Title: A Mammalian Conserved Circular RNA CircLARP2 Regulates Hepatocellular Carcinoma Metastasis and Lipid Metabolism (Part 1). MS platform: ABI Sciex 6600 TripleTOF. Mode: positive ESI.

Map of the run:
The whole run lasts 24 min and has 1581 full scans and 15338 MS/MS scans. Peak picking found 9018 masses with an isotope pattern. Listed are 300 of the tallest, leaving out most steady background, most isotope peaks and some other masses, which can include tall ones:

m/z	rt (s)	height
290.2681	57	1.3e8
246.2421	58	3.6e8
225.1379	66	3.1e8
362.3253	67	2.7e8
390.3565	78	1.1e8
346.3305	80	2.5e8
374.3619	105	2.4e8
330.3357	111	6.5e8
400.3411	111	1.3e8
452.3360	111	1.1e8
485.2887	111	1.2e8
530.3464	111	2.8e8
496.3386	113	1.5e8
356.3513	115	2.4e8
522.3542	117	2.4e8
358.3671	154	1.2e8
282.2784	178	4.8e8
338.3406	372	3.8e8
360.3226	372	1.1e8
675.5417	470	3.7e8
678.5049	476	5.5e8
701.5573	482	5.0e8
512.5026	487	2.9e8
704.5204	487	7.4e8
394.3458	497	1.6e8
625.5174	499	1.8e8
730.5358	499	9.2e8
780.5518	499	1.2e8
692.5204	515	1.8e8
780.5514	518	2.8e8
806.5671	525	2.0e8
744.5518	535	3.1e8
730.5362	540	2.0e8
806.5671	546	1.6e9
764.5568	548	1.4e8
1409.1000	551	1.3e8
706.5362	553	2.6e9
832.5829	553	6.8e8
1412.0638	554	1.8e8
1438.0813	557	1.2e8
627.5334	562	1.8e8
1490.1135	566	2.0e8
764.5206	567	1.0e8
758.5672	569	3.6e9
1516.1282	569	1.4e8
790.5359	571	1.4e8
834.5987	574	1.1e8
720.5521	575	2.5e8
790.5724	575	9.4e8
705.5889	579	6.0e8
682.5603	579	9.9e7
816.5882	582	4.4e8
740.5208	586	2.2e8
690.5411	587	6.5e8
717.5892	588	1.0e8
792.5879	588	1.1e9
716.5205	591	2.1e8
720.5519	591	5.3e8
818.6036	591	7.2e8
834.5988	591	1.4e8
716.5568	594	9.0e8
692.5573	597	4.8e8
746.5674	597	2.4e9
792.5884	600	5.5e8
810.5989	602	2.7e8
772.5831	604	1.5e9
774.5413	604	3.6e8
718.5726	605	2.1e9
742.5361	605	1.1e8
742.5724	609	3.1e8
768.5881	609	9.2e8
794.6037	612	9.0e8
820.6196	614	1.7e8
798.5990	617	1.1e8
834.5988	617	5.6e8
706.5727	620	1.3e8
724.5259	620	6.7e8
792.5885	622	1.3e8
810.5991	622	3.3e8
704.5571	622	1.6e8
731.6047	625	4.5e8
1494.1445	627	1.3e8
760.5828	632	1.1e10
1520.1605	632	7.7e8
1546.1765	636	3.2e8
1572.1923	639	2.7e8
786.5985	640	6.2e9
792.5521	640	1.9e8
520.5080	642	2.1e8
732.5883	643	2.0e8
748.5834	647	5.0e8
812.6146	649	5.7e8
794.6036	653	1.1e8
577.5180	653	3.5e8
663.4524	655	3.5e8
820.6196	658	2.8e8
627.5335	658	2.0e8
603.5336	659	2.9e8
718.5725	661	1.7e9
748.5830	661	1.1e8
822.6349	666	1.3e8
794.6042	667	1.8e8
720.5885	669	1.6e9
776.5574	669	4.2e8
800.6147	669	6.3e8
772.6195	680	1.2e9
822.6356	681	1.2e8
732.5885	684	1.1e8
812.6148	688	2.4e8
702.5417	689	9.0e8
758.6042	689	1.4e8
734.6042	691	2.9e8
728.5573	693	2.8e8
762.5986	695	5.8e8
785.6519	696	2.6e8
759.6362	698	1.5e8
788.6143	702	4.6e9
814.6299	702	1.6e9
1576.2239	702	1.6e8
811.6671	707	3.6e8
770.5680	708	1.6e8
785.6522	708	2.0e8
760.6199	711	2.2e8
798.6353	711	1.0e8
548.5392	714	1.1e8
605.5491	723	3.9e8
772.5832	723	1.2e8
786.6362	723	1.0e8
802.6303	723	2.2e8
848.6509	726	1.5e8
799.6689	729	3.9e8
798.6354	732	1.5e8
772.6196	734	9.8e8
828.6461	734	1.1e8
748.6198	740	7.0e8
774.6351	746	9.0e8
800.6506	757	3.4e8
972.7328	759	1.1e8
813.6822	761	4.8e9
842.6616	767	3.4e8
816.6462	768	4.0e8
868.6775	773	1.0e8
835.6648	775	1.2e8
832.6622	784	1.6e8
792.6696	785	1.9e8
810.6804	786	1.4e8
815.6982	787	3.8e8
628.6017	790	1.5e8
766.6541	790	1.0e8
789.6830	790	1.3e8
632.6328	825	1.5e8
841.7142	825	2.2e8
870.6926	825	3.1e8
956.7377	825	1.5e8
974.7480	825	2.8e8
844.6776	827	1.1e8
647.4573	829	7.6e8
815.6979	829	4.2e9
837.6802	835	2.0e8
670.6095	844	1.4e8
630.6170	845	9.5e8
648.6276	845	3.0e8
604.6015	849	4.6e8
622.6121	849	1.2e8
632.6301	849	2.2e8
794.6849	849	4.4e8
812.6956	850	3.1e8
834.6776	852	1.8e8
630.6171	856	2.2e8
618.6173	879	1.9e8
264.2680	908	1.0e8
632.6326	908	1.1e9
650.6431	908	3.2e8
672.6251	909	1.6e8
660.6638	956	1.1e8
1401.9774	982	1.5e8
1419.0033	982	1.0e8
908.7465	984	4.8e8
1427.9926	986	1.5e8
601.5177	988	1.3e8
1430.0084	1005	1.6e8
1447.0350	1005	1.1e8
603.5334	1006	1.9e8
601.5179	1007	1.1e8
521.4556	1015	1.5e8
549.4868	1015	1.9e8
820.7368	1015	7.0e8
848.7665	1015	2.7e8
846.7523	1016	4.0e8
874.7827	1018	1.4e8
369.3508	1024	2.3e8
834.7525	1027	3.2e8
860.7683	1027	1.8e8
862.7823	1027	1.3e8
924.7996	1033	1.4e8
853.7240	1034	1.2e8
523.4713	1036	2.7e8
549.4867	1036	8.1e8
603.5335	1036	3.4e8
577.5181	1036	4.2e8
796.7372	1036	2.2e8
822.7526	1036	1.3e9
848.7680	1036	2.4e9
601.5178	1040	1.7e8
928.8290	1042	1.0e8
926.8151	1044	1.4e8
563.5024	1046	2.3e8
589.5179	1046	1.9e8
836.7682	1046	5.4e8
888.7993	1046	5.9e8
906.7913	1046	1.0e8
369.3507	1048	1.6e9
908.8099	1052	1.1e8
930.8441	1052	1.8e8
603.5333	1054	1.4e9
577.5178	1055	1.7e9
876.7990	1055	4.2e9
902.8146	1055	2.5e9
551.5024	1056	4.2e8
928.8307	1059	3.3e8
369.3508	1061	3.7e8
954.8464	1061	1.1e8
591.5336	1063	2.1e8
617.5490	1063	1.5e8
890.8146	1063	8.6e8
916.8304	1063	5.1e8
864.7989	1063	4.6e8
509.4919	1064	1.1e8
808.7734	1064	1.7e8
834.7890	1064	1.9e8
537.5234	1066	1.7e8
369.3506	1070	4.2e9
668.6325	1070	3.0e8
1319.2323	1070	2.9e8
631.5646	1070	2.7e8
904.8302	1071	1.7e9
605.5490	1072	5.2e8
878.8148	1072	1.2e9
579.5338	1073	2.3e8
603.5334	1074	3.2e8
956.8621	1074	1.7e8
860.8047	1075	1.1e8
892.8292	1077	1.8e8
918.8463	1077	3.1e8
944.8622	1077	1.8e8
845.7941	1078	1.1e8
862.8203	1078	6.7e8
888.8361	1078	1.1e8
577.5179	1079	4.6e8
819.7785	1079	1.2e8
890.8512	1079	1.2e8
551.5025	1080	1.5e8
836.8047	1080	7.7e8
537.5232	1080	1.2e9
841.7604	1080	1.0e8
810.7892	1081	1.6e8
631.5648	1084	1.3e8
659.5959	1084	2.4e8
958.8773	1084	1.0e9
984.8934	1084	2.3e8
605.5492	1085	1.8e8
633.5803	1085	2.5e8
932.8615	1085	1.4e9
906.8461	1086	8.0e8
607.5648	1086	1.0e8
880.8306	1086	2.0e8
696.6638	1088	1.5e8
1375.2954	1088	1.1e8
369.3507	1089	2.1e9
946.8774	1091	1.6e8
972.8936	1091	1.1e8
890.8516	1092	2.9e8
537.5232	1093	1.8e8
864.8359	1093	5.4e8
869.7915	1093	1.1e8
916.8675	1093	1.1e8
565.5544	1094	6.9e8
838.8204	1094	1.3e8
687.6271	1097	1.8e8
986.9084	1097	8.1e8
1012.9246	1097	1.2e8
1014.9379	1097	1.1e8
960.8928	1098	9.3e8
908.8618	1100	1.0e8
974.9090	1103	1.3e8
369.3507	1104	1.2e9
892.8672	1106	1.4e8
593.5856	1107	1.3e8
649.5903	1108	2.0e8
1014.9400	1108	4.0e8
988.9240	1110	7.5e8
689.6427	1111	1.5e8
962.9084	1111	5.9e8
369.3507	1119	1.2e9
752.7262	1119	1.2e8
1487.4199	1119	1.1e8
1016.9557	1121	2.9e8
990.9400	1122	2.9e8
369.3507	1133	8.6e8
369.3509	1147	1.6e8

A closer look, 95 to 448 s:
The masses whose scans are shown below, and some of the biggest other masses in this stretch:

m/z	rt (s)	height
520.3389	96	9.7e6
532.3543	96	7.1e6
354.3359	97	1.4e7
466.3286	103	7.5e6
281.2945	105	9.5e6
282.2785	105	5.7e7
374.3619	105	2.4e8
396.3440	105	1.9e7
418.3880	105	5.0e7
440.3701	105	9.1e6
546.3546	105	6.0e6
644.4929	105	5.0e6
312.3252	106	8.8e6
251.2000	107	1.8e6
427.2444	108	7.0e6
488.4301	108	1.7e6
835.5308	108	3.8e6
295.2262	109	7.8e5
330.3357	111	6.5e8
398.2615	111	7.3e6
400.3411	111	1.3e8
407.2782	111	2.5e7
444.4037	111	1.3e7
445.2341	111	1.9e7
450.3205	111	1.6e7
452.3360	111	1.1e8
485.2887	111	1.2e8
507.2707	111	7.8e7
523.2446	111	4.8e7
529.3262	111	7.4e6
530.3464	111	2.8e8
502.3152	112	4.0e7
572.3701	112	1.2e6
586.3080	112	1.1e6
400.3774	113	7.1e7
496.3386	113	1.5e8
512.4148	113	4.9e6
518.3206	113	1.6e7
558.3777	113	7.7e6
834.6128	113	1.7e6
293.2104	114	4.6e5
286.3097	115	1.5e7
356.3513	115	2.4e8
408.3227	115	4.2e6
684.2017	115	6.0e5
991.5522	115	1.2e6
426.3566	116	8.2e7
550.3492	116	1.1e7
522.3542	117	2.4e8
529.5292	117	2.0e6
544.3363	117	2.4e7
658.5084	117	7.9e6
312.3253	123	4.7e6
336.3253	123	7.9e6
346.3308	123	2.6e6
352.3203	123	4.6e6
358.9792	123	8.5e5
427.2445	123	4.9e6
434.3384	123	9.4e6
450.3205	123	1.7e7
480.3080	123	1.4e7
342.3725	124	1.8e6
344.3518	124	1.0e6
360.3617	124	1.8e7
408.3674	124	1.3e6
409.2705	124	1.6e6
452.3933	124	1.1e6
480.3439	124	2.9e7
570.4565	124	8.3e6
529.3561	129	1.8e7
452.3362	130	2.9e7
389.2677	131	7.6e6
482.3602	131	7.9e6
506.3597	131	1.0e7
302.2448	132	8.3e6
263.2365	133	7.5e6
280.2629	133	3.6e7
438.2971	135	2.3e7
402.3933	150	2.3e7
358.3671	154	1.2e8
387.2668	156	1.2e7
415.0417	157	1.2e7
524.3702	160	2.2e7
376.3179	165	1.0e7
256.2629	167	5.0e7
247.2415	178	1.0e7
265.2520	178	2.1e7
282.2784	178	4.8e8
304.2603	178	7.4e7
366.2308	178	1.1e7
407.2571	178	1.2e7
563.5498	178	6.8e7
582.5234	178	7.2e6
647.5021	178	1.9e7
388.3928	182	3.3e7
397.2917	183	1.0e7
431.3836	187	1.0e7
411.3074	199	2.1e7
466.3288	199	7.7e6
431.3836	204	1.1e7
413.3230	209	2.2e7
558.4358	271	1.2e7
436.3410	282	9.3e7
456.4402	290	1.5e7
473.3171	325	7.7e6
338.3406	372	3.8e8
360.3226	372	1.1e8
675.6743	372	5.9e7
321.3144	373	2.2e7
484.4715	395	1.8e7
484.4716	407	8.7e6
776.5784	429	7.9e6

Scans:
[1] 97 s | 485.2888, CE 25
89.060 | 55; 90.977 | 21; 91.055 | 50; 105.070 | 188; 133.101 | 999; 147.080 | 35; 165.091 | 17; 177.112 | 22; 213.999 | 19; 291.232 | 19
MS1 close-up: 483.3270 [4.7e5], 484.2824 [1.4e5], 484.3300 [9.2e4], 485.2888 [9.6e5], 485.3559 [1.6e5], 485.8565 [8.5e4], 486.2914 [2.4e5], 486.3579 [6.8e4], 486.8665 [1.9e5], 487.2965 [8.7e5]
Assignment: Level 3: C29H40O6 | [M+H]+ | CCCc1ccc(C2OC(C(O)CO)C3OC(c4ccc(CCC)cc4)OC(CCC)C3O2)cc1 or isomer.
Annotated peaks: 91.055 = C7H7+ | 105.070 = C8H9+ | 133.101 = C10H13+ | 147.080 = C10H11O+

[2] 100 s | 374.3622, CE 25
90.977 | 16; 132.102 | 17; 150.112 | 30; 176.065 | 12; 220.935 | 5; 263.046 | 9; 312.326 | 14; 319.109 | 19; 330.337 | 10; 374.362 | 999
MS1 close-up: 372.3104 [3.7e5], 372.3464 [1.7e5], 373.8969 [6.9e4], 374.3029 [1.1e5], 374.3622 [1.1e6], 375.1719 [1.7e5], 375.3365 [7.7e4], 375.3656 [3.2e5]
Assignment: The ion is C22H48NO3+. (p = 0.95).
Annotated peaks: 132.102 = C6H14NO2+ | 150.112 = C6H16NO3+ | 312.326 = C20H42NO+ | 330.337 = C20H44NO2+ | 374.362 = C22H48NO3+ precursor
Ranked candidates: hexadecyl-tris(2-hydroxyethyl)azanium, CCCCCCCCCCCCCCCC[N+](CCO)(CCO)CCO as [M]+, p=0.25 | 2-[hexadecyl-[2-(2-hydroxyethoxy)ethyl]amino]ethanol, CCCCCCCCCCCCCCCCN(CCO)CCOCCO as [M+H]+, p=0.07 | not listed, p=0.68

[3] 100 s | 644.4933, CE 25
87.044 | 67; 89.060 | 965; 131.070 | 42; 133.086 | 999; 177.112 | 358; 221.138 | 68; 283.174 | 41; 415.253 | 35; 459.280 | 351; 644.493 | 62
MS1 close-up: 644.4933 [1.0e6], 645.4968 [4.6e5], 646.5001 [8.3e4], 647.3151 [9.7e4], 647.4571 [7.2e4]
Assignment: Likely formula C32H66O11 ([M+NH4]+, ion C32H70NO11+). (p = 0.90). Likely class: Organooxygen compounds.
Annotated peaks: 87.044 = C4H7O2+ | 89.060 = C4H9O2+ | 131.070 = C6H11O3+ | 133.086 = C6H13O3+ | 177.112 = C8H17O4+ | 221.138 = C10H21O5+ | 459.280 = C20H43O11+ | 644.493 = C32H70NO11+ precursor
Ranked candidates for C32H66O11 [M+NH4]+: CCCCCCCCCCCCOCCOCCOCCOCCOCCOCCOCCOCCOCCOCCO, p=0.37 | CC(C)CC(C)CC(CC(C)C)OCCOCCOCCOCCOCCOCCOCCOCCOCCOCCO, p=0.06 | CCCCCCCCCCC(C)OCCOCCOCCOCCOCCOCCOCCOCCOCCOCCO (in silico), p=0.04 | not listed, p=0.53

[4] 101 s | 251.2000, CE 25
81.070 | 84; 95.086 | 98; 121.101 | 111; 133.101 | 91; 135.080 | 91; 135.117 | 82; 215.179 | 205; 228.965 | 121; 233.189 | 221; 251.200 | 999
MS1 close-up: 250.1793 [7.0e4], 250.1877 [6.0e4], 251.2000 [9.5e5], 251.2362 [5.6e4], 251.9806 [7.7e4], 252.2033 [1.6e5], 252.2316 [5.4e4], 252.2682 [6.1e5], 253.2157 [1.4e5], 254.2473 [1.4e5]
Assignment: The ion is C16H27O2+. (p = 1.00).
Annotated peaks: 81.070 = C6H9+ | 95.086 = C7H11+ | 121.101 = C9H13+ | 133.101 = C10H13+ | 135.080 = C9H11O+ | 135.117 = C10H15+ | 215.179 = C16H23+ | 233.189 = C16H25O+ | 251.200 = C16H27O2+ precursor

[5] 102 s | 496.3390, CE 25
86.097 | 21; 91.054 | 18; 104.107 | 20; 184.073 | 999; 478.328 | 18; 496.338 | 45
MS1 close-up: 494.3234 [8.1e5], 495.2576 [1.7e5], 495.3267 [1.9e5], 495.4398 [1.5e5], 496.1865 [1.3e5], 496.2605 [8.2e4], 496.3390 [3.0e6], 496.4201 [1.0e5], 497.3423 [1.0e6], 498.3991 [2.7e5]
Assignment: The ion is C24H51NO7P+. (p = 1.00). Likely class: Glycerophospholipids.
Annotated peaks: 184.073 = C5H15NO4P+ | 496.338 = C24H51NO7P+ precursor

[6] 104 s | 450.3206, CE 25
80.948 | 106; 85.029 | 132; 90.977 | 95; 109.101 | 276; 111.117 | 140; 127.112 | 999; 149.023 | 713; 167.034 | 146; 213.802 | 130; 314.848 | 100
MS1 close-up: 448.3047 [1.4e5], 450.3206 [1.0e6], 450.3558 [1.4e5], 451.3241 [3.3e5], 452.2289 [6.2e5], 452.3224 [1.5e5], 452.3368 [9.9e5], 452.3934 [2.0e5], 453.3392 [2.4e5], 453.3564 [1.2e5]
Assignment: Ion formula probably C26H44NO5+. (p = 0.82). Likely class: Benzene and substituted derivatives.
Annotated peaks: 85.029 = C4H5O2+ | 109.101 = C8H13+ | 111.117 = C8H15+ | 127.112 = C8H15O+ | 149.023 = C8H5O3+ | 167.034 = C8H7O4+

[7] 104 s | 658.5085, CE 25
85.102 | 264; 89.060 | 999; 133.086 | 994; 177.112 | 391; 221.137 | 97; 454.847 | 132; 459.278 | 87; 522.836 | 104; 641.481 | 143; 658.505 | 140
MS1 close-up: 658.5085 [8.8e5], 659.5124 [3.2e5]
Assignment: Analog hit: Polidocanol | CCCCCCCCCCCCOCCOCCOCCOCCOCCOCCOCCOCCOCCO | [M+NH4]+ | delta +58.0419 | +C3H6O. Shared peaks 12, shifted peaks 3. That gives C33H68O11 ([M+NH4]+). Treat the relationship as a lead only.
Annotated peaks: 85.102 = C6H13+ | 89.060 = C4H9O2+ | 133.086 = C6H13O3+ | 177.112 = C8H17O4+ | 658.505 = C33H72NO11+ precursor

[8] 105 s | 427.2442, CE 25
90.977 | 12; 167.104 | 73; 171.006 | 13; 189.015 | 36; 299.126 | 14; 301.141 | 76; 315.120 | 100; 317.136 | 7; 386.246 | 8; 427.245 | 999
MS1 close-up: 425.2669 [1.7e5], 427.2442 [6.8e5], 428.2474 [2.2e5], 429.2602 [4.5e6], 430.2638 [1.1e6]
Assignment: Likely formula C24H36O5 ([M+Na]+, ion C24H36NaO5+). (p = 0.97). Likely class: Benzene and substituted derivatives.
Annotated peaks: 167.104 = C8H16NaO2+ | 189.015 = C8H6NaO4+ | 299.126 = C16H20NaO4+ | 301.141 = C16H22NaO4+ | 315.120 = C16H20NaO5+ | 317.136 = C16H22NaO5+ | 427.245 = C24H36NaO5+ precursor
Ranked candidates for C24H36O5 [M+Na]+: CCCCC(CC)COC(=O)c1ccccc1C(=O)OCC(CC)CCC(C)=O (in silico), p=0.08 | 2-O-octanoyl 1-O-octyl benzene-1,2-dicarboxylate, CCCCCCCCOC(=O)c1ccccc1C(=O)OC(=O)CCCCCCC, p=0.05 | not listed, p=0.87

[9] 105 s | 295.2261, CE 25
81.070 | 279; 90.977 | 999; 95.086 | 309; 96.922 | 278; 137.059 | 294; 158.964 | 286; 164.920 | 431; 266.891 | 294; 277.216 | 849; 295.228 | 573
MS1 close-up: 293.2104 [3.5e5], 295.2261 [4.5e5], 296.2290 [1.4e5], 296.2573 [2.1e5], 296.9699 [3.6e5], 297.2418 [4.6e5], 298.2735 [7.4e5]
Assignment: Likely formula C18H30O3 ([M+H]+, ion C18H31O3+). (p = 0.75).
Annotated peaks: 81.070 = C6H9+ | 95.086 = C7H11+ | 137.059 = C8H9O2+ | 277.216 = C18H29O2+ | 295.228 = C18H31O3+ precursor

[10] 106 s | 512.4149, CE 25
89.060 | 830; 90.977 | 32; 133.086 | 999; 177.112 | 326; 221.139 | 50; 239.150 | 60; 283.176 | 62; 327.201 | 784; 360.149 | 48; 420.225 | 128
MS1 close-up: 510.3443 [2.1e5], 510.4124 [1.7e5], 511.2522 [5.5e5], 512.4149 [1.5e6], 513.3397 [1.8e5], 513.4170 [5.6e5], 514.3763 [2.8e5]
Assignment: Likely formula C26H54O8 ([M+NH4]+, ion C26H58NO8+). (p = 0.94). Likely class: Organooxygen compounds.
Annotated peaks: 89.060 = C4H9O2+ | 133.086 = C6H13O3+ | 177.112 = C8H17O4+ | 221.139 = C10H21O5+ | 239.150 = C10H23O6+ | 283.176 = C12H27O7+ | 327.201 = C14H31O8+

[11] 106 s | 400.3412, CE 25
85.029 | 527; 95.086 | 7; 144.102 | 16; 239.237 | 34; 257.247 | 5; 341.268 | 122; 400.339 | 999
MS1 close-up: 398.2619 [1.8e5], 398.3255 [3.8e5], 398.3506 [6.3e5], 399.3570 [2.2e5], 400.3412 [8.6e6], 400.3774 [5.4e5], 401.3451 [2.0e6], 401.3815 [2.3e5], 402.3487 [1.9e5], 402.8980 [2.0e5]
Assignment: Level 3: CAR 16:0 | C23H45NO4 | [M+H]+.
Annotated peaks: 85.029 = C4H5O2+ | 239.237 = C16H31O+ | 341.268 = C20H37O4+ | 400.339 = C23H46NO4+ precursor

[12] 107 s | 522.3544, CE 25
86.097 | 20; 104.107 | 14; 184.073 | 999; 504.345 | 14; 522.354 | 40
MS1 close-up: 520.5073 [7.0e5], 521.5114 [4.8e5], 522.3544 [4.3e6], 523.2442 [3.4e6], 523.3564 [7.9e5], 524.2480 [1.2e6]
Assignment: The ion is C26H53NO7P+. (p = 1.00). Likely class: Glycerophospholipids.
Annotated peaks: 184.073 = C5H15NO4P+ | 522.354 = C26H53NO7P+ precursor

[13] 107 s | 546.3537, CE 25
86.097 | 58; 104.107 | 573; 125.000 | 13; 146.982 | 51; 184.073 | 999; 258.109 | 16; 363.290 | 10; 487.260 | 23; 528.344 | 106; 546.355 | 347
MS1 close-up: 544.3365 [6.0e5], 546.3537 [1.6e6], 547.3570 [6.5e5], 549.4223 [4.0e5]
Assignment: Likely the lipid LPC 20:3 (C28H52NO7P, [M+H]+). (p = 0.72).
Annotated peaks: 86.097 = C5H12N+ | 104.107 = C5H14NO+ | 184.073 = C5H15NO4P+ | 528.344 = C28H51NO6P+ | 546.355 = C28H53NO7P+ precursor

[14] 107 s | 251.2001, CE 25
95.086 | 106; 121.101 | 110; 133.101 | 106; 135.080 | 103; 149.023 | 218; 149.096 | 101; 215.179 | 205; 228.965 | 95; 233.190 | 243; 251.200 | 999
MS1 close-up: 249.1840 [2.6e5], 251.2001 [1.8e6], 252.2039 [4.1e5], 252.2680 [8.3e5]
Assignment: The ion is C16H27O2+. (p = 1.00).
Annotated peaks: 95.086 = C7H11+ | 121.101 = C9H13+ | 133.101 = C10H13+ | 135.080 = C9H11O+ | 149.096 = C10H13O+ | 215.179 = C16H23+ | 233.190 = C16H25O+ | 251.200 = C16H27O2+ precursor

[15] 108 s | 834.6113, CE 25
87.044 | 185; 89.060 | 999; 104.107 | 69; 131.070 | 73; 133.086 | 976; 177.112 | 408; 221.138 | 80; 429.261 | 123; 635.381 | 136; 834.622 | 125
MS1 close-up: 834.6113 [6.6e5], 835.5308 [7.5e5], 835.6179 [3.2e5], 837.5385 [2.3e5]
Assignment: Tentatively CCCCCCCCCCCCCOCCOCCOCCOCCOCCOCCOCCOCCOCCOCCOCCOCCOCCOCCO or a related isomer (C41H84O15, [M+NH4]+). (p = 0.65).
Annotated peaks: 87.044 = C4H7O2+ | 89.060 = C4H9O2+ | 131.070 = C6H11O3+ | 133.086 = C6H13O3+ | 177.112 = C8H17O4+ | 221.138 = C10H21O5+ | 834.622 = C41H88NO15+ precursor

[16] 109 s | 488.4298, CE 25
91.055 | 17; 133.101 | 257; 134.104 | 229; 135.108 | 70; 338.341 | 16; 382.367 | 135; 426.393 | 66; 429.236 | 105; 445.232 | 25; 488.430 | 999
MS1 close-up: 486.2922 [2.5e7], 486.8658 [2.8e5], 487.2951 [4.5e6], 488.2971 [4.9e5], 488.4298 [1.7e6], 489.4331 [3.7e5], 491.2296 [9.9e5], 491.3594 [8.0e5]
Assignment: Fragments with one fitting formula: 133.101 C10H13+, 91.055 C7H7+.

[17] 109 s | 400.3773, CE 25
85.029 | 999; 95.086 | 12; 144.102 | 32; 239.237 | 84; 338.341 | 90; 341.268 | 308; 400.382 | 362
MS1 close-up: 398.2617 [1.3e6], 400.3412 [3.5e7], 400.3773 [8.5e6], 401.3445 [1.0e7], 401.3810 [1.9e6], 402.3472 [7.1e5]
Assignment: Ion formula probably C24H50NO3+. This scan alone may not settle the call. (p = 0.90) The spectrum may be mixed.
Annotated peaks: 85.029 = C4H5O2+ | 239.237 = C16H31O+ | 338.341 = C22H44NO+ | 400.382 = C24H50NO3+ precursor

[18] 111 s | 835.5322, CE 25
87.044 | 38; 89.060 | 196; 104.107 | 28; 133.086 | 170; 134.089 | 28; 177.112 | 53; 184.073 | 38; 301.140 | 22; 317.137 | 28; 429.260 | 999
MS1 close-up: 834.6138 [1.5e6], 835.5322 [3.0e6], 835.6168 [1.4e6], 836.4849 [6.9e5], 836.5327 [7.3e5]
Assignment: Ion formula probably C48H76NaO10+. (p = 0.81).
Annotated peaks: 429.260 = C24H38NaO5+

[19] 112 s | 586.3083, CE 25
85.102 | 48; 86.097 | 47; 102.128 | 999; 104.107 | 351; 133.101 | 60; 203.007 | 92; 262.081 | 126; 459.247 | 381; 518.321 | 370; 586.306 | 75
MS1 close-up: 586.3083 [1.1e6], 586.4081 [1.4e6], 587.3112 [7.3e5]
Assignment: Fragments with one fitting formula: 133.101 C10H13+, 104.107 C5H14NO+, 102.128 C6H16N+. The spectrum may be mixed.

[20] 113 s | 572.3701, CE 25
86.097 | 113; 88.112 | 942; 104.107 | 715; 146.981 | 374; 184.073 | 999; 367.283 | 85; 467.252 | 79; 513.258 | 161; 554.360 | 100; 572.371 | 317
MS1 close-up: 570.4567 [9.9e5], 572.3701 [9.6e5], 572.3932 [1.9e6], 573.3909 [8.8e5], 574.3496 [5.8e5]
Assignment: Likely formula C30H54NO7P ([M+H]+, ion C30H55NO7P+). (p = 0.81) Likely class: Glycerophospholipids. The spectrum may be mixed.
Annotated peaks: 86.097 = C5H12N+ | 88.112 = C5H14N+ | 104.107 = C5H14NO+ | 184.073 = C5H15NO4P+ | 554.360 = C30H53NO6P+ | 572.371 = C30H55NO7P+ precursor

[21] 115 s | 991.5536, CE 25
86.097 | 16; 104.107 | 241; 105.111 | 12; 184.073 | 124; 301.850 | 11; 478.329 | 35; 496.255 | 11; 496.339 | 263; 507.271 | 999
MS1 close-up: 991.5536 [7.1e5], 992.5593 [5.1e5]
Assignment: Tentatively CCCc1ccc(C2OC(C(O)CO)C3OC(c4ccc(CCC)cc4)OC(CCC)C3O2)cc1 (C29H40O6, [2M+Na]+). Another ion of the same compound would help confirm this. (p = 0.54).
Annotated peaks: 507.271 = C29H40NaO6+

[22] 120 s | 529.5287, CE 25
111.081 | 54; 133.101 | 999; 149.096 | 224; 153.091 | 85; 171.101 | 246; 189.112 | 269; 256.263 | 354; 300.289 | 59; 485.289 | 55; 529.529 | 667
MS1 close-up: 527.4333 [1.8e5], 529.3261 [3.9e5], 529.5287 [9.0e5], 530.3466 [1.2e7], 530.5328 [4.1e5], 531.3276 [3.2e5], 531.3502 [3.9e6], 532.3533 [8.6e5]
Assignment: Formula candidates: C32H69N2O3+ 0.63. If right, neutral C32H68N2O3, [M+H]+. If C32H69N2O3+: assigned ions: 300.289 C18H38NO2+, 256.263 C16H34NO+, 171.101 C9H15O3+, 153.091 C9H13O2+, 149.096 C10H13O+, 133.101 C10H13+, 111.081 C7H11O+.

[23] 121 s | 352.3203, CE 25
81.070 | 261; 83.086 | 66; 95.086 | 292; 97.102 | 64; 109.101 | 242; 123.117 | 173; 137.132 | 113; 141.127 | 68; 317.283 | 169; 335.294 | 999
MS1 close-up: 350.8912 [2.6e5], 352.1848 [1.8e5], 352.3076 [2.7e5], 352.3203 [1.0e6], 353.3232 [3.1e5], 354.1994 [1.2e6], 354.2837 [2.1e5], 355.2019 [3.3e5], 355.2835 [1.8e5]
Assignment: Likely formula C22H38O2 ([M+NH4]+, ion C22H42NO2+). (p = 0.88). Likely class: Fatty Acyls.
Annotated peaks: 81.070 = C6H9+ | 83.086 = C6H11+ | 95.086 = C7H11+ | 97.102 = C7H13+ | 109.101 = C8H13+ | 123.117 = C9H15+ | 137.132 = C10H17+ | 141.127 = C9H17O+ | 317.283 = C22H37O+ | 335.294 = C22H39O2+

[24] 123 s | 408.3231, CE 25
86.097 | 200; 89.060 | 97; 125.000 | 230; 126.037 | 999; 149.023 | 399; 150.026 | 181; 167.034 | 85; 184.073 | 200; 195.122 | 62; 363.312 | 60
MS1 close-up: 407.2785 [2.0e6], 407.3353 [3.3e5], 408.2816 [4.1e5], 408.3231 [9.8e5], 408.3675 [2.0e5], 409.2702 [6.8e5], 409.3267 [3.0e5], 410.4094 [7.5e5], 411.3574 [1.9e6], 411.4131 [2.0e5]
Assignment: The ion is C21H47NO4P+.

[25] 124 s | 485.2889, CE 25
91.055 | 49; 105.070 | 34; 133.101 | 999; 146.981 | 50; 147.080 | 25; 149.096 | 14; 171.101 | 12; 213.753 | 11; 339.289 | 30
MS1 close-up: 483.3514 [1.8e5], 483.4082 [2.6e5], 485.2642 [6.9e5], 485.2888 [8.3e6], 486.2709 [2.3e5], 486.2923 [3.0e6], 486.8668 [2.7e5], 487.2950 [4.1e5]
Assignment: Likely CCCc1ccc(C2OC(C(O)CO)C3OC(c4ccc(CCC)cc4)OC(CCC)C3O2)cc1 (C29H40O6, [M+H]+). (p = 0.86).
Annotated peaks: 91.055 = C7H7+ benzyl/tropylium | 133.101 = C10H13+
Ranked candidates for C29H40O6 [M+H]+: CCCc1ccc(C2OC(C(O)CO)C3OC(c4ccc(CCC)cc4)OC(CCC)C3O2)cc1, p=0.86 | not listed, p=0.14

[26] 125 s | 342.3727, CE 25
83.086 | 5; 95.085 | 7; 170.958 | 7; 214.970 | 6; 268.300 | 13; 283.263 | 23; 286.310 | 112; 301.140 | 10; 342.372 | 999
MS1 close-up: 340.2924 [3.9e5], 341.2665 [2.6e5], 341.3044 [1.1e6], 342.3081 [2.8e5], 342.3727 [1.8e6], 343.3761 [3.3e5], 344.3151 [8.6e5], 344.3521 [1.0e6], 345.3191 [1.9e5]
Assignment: Ion formula probably C22H48NO+. (p = 0.84).
Annotated peaks: 83.086 = C6H11+ | 95.085 = C7H11+ | 268.300 = C18H38N+ | 286.310 = C18H40NO+ | 342.372 = C22H48NO+ precursor

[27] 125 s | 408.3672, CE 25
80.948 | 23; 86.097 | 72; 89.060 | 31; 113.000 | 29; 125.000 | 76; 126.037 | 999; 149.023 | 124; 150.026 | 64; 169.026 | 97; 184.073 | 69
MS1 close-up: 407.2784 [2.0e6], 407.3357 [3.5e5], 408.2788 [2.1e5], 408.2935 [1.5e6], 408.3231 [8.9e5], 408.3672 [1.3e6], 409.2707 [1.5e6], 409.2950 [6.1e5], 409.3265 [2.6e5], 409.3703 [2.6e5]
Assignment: Ion formula probably C22H50NO5+. This spectrum alone may not be enough to confirm it. The spectrum may be mixed.

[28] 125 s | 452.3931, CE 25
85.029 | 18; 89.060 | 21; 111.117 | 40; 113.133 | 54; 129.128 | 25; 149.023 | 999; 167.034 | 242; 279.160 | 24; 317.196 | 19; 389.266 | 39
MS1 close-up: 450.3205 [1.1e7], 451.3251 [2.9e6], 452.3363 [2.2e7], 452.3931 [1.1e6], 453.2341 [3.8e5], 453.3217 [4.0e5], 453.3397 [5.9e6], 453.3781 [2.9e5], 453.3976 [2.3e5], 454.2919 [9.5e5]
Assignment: Likely formula C24H50O6 ([M+NH4]+, ion C24H54NO6+). The spectrum may be mixed.

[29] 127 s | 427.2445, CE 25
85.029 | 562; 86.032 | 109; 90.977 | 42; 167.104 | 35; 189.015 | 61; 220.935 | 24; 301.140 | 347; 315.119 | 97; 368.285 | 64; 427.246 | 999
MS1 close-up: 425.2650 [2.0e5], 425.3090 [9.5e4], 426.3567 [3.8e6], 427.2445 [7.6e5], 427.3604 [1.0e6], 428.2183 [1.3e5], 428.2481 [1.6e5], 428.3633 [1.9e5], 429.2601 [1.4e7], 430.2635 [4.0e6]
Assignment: Likely formula C24H36O5 ([M+Na]+, ion C24H36NaO5+). (p = 0.90) The spectrum may be mixed.
Annotated peaks: 85.029 = C4H5O2+ | 167.104 = C8H16NaO2+ | 189.015 = C8H6NaO4+ | 301.140 = C16H22NaO4+ | 427.246 = C24H36NaO5+ precursor
Ranked candidates for C24H36O5 [M+Na]+: 2-O-octanoyl 1-O-octyl benzene-1,2-dicarboxylate, CCCCCCCCOC(=O)c1ccccc1C(=O)OC(=O)CCCCCCC, p=0.35 | CCCCC(CC)COC(=O)c1ccccc1C(=O)OCC(CC)CCC(C)=O (in silico), p=0.04 | not listed, p=0.61

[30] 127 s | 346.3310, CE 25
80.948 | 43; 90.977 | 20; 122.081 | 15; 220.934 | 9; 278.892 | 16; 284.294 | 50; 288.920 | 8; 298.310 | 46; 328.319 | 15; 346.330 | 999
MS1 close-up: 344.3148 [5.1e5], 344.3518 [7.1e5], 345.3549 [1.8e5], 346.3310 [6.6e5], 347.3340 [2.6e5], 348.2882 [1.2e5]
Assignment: The ion is C20H44NO3+.

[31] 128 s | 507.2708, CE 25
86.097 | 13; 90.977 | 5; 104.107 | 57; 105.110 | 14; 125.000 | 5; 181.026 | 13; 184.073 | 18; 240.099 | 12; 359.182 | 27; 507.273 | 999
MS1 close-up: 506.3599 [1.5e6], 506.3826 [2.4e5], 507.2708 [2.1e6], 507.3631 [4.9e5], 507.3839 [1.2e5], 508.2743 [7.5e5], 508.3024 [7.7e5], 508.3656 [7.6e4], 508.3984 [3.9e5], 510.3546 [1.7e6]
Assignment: Elutes with scan 25, and the two masses fit one molecule, C29H40O6, as [M+H]+ there and [M+Na]+ here. Without that clue: Fragments with one fitting formula: 104.107 C5H14NO+, 86.097 C5H12N+.

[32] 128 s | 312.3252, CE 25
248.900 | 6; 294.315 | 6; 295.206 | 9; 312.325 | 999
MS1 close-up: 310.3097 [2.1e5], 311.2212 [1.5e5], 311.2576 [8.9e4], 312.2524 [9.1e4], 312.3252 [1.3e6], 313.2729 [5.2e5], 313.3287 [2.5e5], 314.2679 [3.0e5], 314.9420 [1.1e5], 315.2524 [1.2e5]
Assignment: Ion formula probably C20H42NO+. This scan alone may not settle the call.

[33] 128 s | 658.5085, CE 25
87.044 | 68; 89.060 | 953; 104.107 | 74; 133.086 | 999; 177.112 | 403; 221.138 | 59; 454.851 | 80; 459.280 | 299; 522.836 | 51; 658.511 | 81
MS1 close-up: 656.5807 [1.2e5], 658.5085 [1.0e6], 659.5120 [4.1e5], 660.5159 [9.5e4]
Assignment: Likely formula C33H68O11 ([M+NH4]+, ion C33H72NO11+). (p = 0.76). Likely class: Organooxygen compounds.
Annotated peaks: 87.044 = C4H7O2+ | 89.060 = C4H9O2+ | 133.086 = C6H13O3+ | 177.112 = C8H17O4+ | 221.138 = C10H21O5+ | 459.280 = C20H43O11+ | 658.511 = C33H72NO11+ precursor
Ranked candidates for C33H68O11 [M+NH4]+: C13-Alcohol-10-ethoxylate, CCCCCCCCCCCCCOCCOCCOCCOCCOCCOCCOCCOCCOCCOCCO, p=0.23 | CCCCCCCCCCCC(C)OCCOCCOCCOCCOCCOCCOCCOCCOCCOCCO, p=0.20 | CC(C)CCCCCCCCCCOCCOCCOCCOCCOCCOCCOCCOCCOCCOCCO, p=0.05 | not listed, p=0.52

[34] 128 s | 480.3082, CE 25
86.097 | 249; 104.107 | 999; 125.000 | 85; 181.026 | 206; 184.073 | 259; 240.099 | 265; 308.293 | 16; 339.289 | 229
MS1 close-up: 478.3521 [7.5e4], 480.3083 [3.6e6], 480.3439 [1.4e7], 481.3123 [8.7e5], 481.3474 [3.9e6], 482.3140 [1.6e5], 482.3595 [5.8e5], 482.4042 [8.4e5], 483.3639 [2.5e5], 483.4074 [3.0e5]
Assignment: The ion is C23H47NO7P+. (p = 1.00). Likely class: Glycerophospholipids.
Annotated peaks: 86.097 = C5H12N+ | 104.107 = C5H14NO+ | 125.000 = C2H6O4P+ | 181.026 = C5H10O5P+ | 184.073 = C5H15NO4P+ | 240.099 = C8H19NO5P+ | 339.289 = C21H39O3+

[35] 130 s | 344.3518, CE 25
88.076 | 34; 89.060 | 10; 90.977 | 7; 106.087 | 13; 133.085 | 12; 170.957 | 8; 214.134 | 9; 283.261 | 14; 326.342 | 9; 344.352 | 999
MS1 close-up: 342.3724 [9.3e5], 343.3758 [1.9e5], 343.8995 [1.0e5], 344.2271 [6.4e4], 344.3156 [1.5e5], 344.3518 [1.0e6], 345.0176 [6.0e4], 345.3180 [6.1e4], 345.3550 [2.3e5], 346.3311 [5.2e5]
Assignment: The ion is C21H46NO2+. (p = 0.99).
Annotated peaks: 326.342 = C21H44NO+ | 344.352 = C21H46NO2+ precursor

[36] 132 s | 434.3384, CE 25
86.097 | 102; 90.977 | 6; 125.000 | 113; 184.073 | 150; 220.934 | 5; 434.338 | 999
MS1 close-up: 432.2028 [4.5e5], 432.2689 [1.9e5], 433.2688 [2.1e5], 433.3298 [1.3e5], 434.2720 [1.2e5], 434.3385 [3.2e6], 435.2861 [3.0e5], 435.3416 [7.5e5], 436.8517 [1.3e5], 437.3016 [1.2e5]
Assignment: Likely formula C23H48NO4P ([M+H]+, ion C23H49NO4P+). (p = 0.82).
Annotated peaks: 86.097 = C5H12N+ | 125.000 = C2H6O4P+ | 184.073 = C5H15NO4P+ | 434.338 = C23H49NO4P+ precursor

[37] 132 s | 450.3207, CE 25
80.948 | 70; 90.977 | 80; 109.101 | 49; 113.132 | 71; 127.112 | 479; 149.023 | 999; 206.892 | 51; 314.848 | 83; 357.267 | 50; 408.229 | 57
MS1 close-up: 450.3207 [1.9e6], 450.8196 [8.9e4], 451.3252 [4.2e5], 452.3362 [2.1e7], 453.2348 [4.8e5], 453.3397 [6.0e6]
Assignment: Ion formula probably C26H44NO5+. (p = 0.82). Likely class: Benzene and substituted derivatives.
Annotated peaks: 109.101 = C8H13+ | 113.132 = C8H17+ | 127.112 = C8H15O+ | 149.023 = C8H5O3+

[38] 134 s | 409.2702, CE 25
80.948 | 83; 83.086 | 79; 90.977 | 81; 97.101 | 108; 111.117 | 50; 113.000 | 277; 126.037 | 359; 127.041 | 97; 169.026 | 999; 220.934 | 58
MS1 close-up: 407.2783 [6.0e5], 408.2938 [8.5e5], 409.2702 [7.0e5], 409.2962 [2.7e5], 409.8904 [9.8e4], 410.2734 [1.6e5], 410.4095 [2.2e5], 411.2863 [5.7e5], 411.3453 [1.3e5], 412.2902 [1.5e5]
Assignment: Fragments with one fitting formula: 111.117 C8H15+, 97.101 C7H13+, 83.086 C6H11+.

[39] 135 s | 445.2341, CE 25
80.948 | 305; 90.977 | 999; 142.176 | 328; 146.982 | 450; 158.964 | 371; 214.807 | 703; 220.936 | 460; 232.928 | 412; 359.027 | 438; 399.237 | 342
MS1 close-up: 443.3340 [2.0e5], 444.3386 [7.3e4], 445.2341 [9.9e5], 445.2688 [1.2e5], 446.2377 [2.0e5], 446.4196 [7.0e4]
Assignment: The ion is C24H38KO5+. Another ion of the same compound would help confirm this.

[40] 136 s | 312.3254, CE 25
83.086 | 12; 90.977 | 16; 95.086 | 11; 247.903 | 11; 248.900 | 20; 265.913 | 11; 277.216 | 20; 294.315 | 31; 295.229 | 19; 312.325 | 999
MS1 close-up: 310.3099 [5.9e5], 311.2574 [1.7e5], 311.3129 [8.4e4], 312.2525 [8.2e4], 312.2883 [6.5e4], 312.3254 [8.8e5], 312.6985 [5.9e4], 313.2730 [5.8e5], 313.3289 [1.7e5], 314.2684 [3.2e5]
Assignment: The ion is C20H42NO+.

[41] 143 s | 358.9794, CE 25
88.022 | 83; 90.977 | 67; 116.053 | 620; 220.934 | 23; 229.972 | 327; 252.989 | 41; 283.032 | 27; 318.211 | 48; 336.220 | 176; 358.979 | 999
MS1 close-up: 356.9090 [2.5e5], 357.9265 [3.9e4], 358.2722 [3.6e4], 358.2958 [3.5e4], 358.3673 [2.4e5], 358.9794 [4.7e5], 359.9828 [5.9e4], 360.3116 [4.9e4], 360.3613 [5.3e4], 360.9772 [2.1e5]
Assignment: Reads as aluminium adduct ion (AlC15H8O7S+). (p = 0.62)

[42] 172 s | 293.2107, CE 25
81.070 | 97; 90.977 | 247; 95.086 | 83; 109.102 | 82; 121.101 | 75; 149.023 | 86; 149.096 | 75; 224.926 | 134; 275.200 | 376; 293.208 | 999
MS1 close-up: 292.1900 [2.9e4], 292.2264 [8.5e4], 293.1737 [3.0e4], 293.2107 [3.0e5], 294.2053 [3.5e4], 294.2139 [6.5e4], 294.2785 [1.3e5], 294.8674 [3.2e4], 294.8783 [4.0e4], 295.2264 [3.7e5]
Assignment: Losses from the precursor: H2O to 275.200. Fragments with one fitting formula: 149.096 C10H13O+, 121.101 C9H13+, 109.102 C8H13+, 95.086 C7H11+, 81.070 C6H9+.

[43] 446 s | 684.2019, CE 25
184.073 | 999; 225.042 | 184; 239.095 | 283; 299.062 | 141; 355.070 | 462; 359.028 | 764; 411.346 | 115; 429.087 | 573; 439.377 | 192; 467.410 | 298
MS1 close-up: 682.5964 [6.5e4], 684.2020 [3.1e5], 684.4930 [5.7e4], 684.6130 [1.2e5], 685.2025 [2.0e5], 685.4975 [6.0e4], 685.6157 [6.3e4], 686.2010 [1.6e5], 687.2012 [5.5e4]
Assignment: Reads as siloxane background ion. (p = 0.95)

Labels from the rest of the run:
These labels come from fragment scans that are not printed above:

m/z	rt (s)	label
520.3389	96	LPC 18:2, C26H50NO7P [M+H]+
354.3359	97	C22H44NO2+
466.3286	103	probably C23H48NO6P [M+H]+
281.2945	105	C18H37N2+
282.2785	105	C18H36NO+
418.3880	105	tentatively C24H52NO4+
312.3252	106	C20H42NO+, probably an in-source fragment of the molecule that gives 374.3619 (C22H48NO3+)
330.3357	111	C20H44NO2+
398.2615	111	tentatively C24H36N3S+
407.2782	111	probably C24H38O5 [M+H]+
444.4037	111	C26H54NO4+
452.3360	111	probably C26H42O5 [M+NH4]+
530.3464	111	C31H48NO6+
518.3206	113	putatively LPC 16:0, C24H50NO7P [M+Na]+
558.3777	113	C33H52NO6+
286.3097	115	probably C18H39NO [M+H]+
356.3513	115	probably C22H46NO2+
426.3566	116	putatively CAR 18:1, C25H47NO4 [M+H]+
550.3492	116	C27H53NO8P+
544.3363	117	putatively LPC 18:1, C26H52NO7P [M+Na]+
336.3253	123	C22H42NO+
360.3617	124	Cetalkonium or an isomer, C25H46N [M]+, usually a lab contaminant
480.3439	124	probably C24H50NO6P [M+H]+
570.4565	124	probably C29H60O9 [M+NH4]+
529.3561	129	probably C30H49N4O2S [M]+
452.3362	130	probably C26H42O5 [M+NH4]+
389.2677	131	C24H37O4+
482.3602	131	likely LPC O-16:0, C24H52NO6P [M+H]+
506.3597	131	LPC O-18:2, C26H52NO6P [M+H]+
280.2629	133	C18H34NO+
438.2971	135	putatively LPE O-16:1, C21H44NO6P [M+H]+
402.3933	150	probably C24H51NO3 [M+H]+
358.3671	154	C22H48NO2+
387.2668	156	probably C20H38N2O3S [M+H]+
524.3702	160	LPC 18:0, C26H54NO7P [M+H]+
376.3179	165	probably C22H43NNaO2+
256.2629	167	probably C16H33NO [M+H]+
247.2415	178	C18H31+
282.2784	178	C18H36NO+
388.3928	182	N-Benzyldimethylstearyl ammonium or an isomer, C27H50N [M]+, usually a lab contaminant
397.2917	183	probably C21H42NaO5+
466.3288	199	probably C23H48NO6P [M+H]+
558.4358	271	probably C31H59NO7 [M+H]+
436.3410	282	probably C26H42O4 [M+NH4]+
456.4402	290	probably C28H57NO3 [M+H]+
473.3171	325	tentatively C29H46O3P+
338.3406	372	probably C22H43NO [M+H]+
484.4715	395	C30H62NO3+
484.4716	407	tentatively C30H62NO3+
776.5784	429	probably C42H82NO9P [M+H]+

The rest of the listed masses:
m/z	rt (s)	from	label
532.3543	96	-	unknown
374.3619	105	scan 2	C22H48NO3+
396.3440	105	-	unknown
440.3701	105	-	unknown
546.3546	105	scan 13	likely LPC 20:3, C28H52NO7P [M+H]+
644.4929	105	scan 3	probably C32H66O11 [M+NH4]+
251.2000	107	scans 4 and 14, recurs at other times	C16H27O2+ (perhaps background, or a peak's tail)
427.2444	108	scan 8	probably C24H36O5 [M+Na]+
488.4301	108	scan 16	unknown
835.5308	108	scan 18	tentatively C48H76NaO10+
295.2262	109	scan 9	probably C18H30O3 [M+H]+
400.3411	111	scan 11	CAR 16:0, C23H45NO4 [M+H]+
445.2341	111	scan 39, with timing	probably [M+K]+ of the molecule that gives 407.2782 (C24H38O5)
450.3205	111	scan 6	tentatively C26H44NO5+
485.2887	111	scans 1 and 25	likely CCCc1ccc(C2OC(C(O)CO)C3OC(c4ccc(CCC)cc4)OC(CCC)C3O2)cc1, C29H40O6 [M+H]+
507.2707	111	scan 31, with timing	probably [M+Na]+ of the molecule that gives 485.2887 (C29H40O6)
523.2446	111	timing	probably [M+K]+ of the molecule that gives 485.2887 (C29H40O6)
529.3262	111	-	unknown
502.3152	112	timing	probably [M+NH4]+ of the molecule that gives 485.2887 (C29H40O6)
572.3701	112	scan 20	probably C30H54NO7P [M+H]+ (the spectrum may be mixed)
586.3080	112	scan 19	unknown
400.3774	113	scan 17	tentatively C24H50NO3+ (the spectrum may be mixed)
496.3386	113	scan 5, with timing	probably [M+H]+ of the molecule that gives 518.3206 (putatively LPC 16:0)
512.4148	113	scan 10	probably C26H54O8 [M+NH4]+
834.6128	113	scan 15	tentatively CCCCCCCCCCCCCOCCOCCOCCOCCOCCOCCOCCOCCOCCOCCOCCOCCOCCOCCO or an isomer, C41H84O15 [M+NH4]+, usually a lab contaminant
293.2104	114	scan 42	unknown
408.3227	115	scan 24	probably C21H47NO4P+
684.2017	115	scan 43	probably a siloxane background ion
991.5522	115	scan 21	tentatively CCCc1ccc(C2OC(C(O)CO)C3OC(c4ccc(CCC)cc4)OC(CCC)C3O2)cc1, C29H40O6 [2M+Na]+
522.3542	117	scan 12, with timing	probably [M+H]+ of the molecule that gives 544.3363 (putatively LPC 18:1)
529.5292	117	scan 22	unknown
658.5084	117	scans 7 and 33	probably C33H68O11 [M+NH4]+
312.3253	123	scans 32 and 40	tentatively C20H42NO+
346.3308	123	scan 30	probably C20H44NO3+
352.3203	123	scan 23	probably C22H38O2 [M+NH4]+
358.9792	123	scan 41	probably an aluminium adduct ion
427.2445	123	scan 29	probably C24H36O5 [M+Na]+ (the spectrum may be mixed)
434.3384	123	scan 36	probably C23H48NO4P [M+H]+
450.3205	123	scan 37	tentatively C26H44NO5+
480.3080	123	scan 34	C23H47NO7P+
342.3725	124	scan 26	tentatively C22H48NO+
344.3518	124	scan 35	C21H46NO2+
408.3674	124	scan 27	tentatively C22H50NO5+ (the spectrum may be mixed)
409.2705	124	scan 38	unknown
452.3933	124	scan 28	probably C24H50O6 [M+NH4]+ (the spectrum may be mixed)
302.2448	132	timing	probably [M+Na]+ of the molecule that gives 280.2629 (C18H33NO)
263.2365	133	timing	probably [M+H-NH3]+ of the molecule that gives 280.2629 (C18H33NO)
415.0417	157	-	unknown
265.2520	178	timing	probably [M+H-NH3]+ of the molecule that gives 282.2784 (C18H35NO)
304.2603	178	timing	probably [M+Na]+ of the molecule that gives 282.2784 (C18H35NO)
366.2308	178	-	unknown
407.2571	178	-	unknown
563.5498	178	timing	probably [2M+H]+ of the molecule that gives 282.2784 (C18H35NO)
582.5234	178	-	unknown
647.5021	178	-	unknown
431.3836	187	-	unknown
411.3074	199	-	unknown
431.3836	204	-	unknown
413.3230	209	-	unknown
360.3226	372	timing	probably [M+Na]+ of the molecule that gives 338.3406 (C22H43NO)
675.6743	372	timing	probably [2M+H]+ of the molecule that gives 338.3406 (C22H43NO)
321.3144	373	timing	probably [M+H-NH3]+ of the molecule that gives 338.3406 (C22H43NO)

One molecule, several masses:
- At 111 s, 4 masses probably come from one molecule, likely CCCc1ccc(C2OC(C(O)CO)C3OC(c4ccc(CCC)cc4)OC(CCC)C3O2)cc1 (C29H40O6): 485.2887 [M+H]+, 507.2707 [M+Na]+, 502.3152 [M+NH4]+ and 523.2446 [M+K]+.
- At 111 s, 2 masses probably come from one molecule, C24H38O5: 407.2782 [M+H]+ and 445.2341 [M+K]+.
- At 113 s, 2 masses probably come from one molecule, putatively LPC 16:0 (C24H50NO7P): 518.3206 [M+Na]+ and 496.3386 [M+H]+.
- At 117 s, 2 masses probably come from one molecule, putatively LPC 18:1 (C26H52NO7P): 544.3363 [M+Na]+ and 522.3542 [M+H]+.
- At 133 s, 3 masses probably come from one molecule, C18H33NO: 280.2629 [M+H]+, 302.2448 [M+Na]+ and 263.2365 [M+H-NH3]+.
- At 178 s, 4 masses probably come from one molecule, C18H35NO: 282.2784 [M+H]+, 304.2603 [M+Na]+, 563.5498 [2M+H]+ and 265.2520 [M+H-NH3]+.
- At 372 s, 4 masses probably come from one molecule, C22H43NO: 338.3406 [M+H]+, 360.3226 [M+Na]+, 675.6743 [2M+H]+ and 321.3144 [M+H-NH3]+.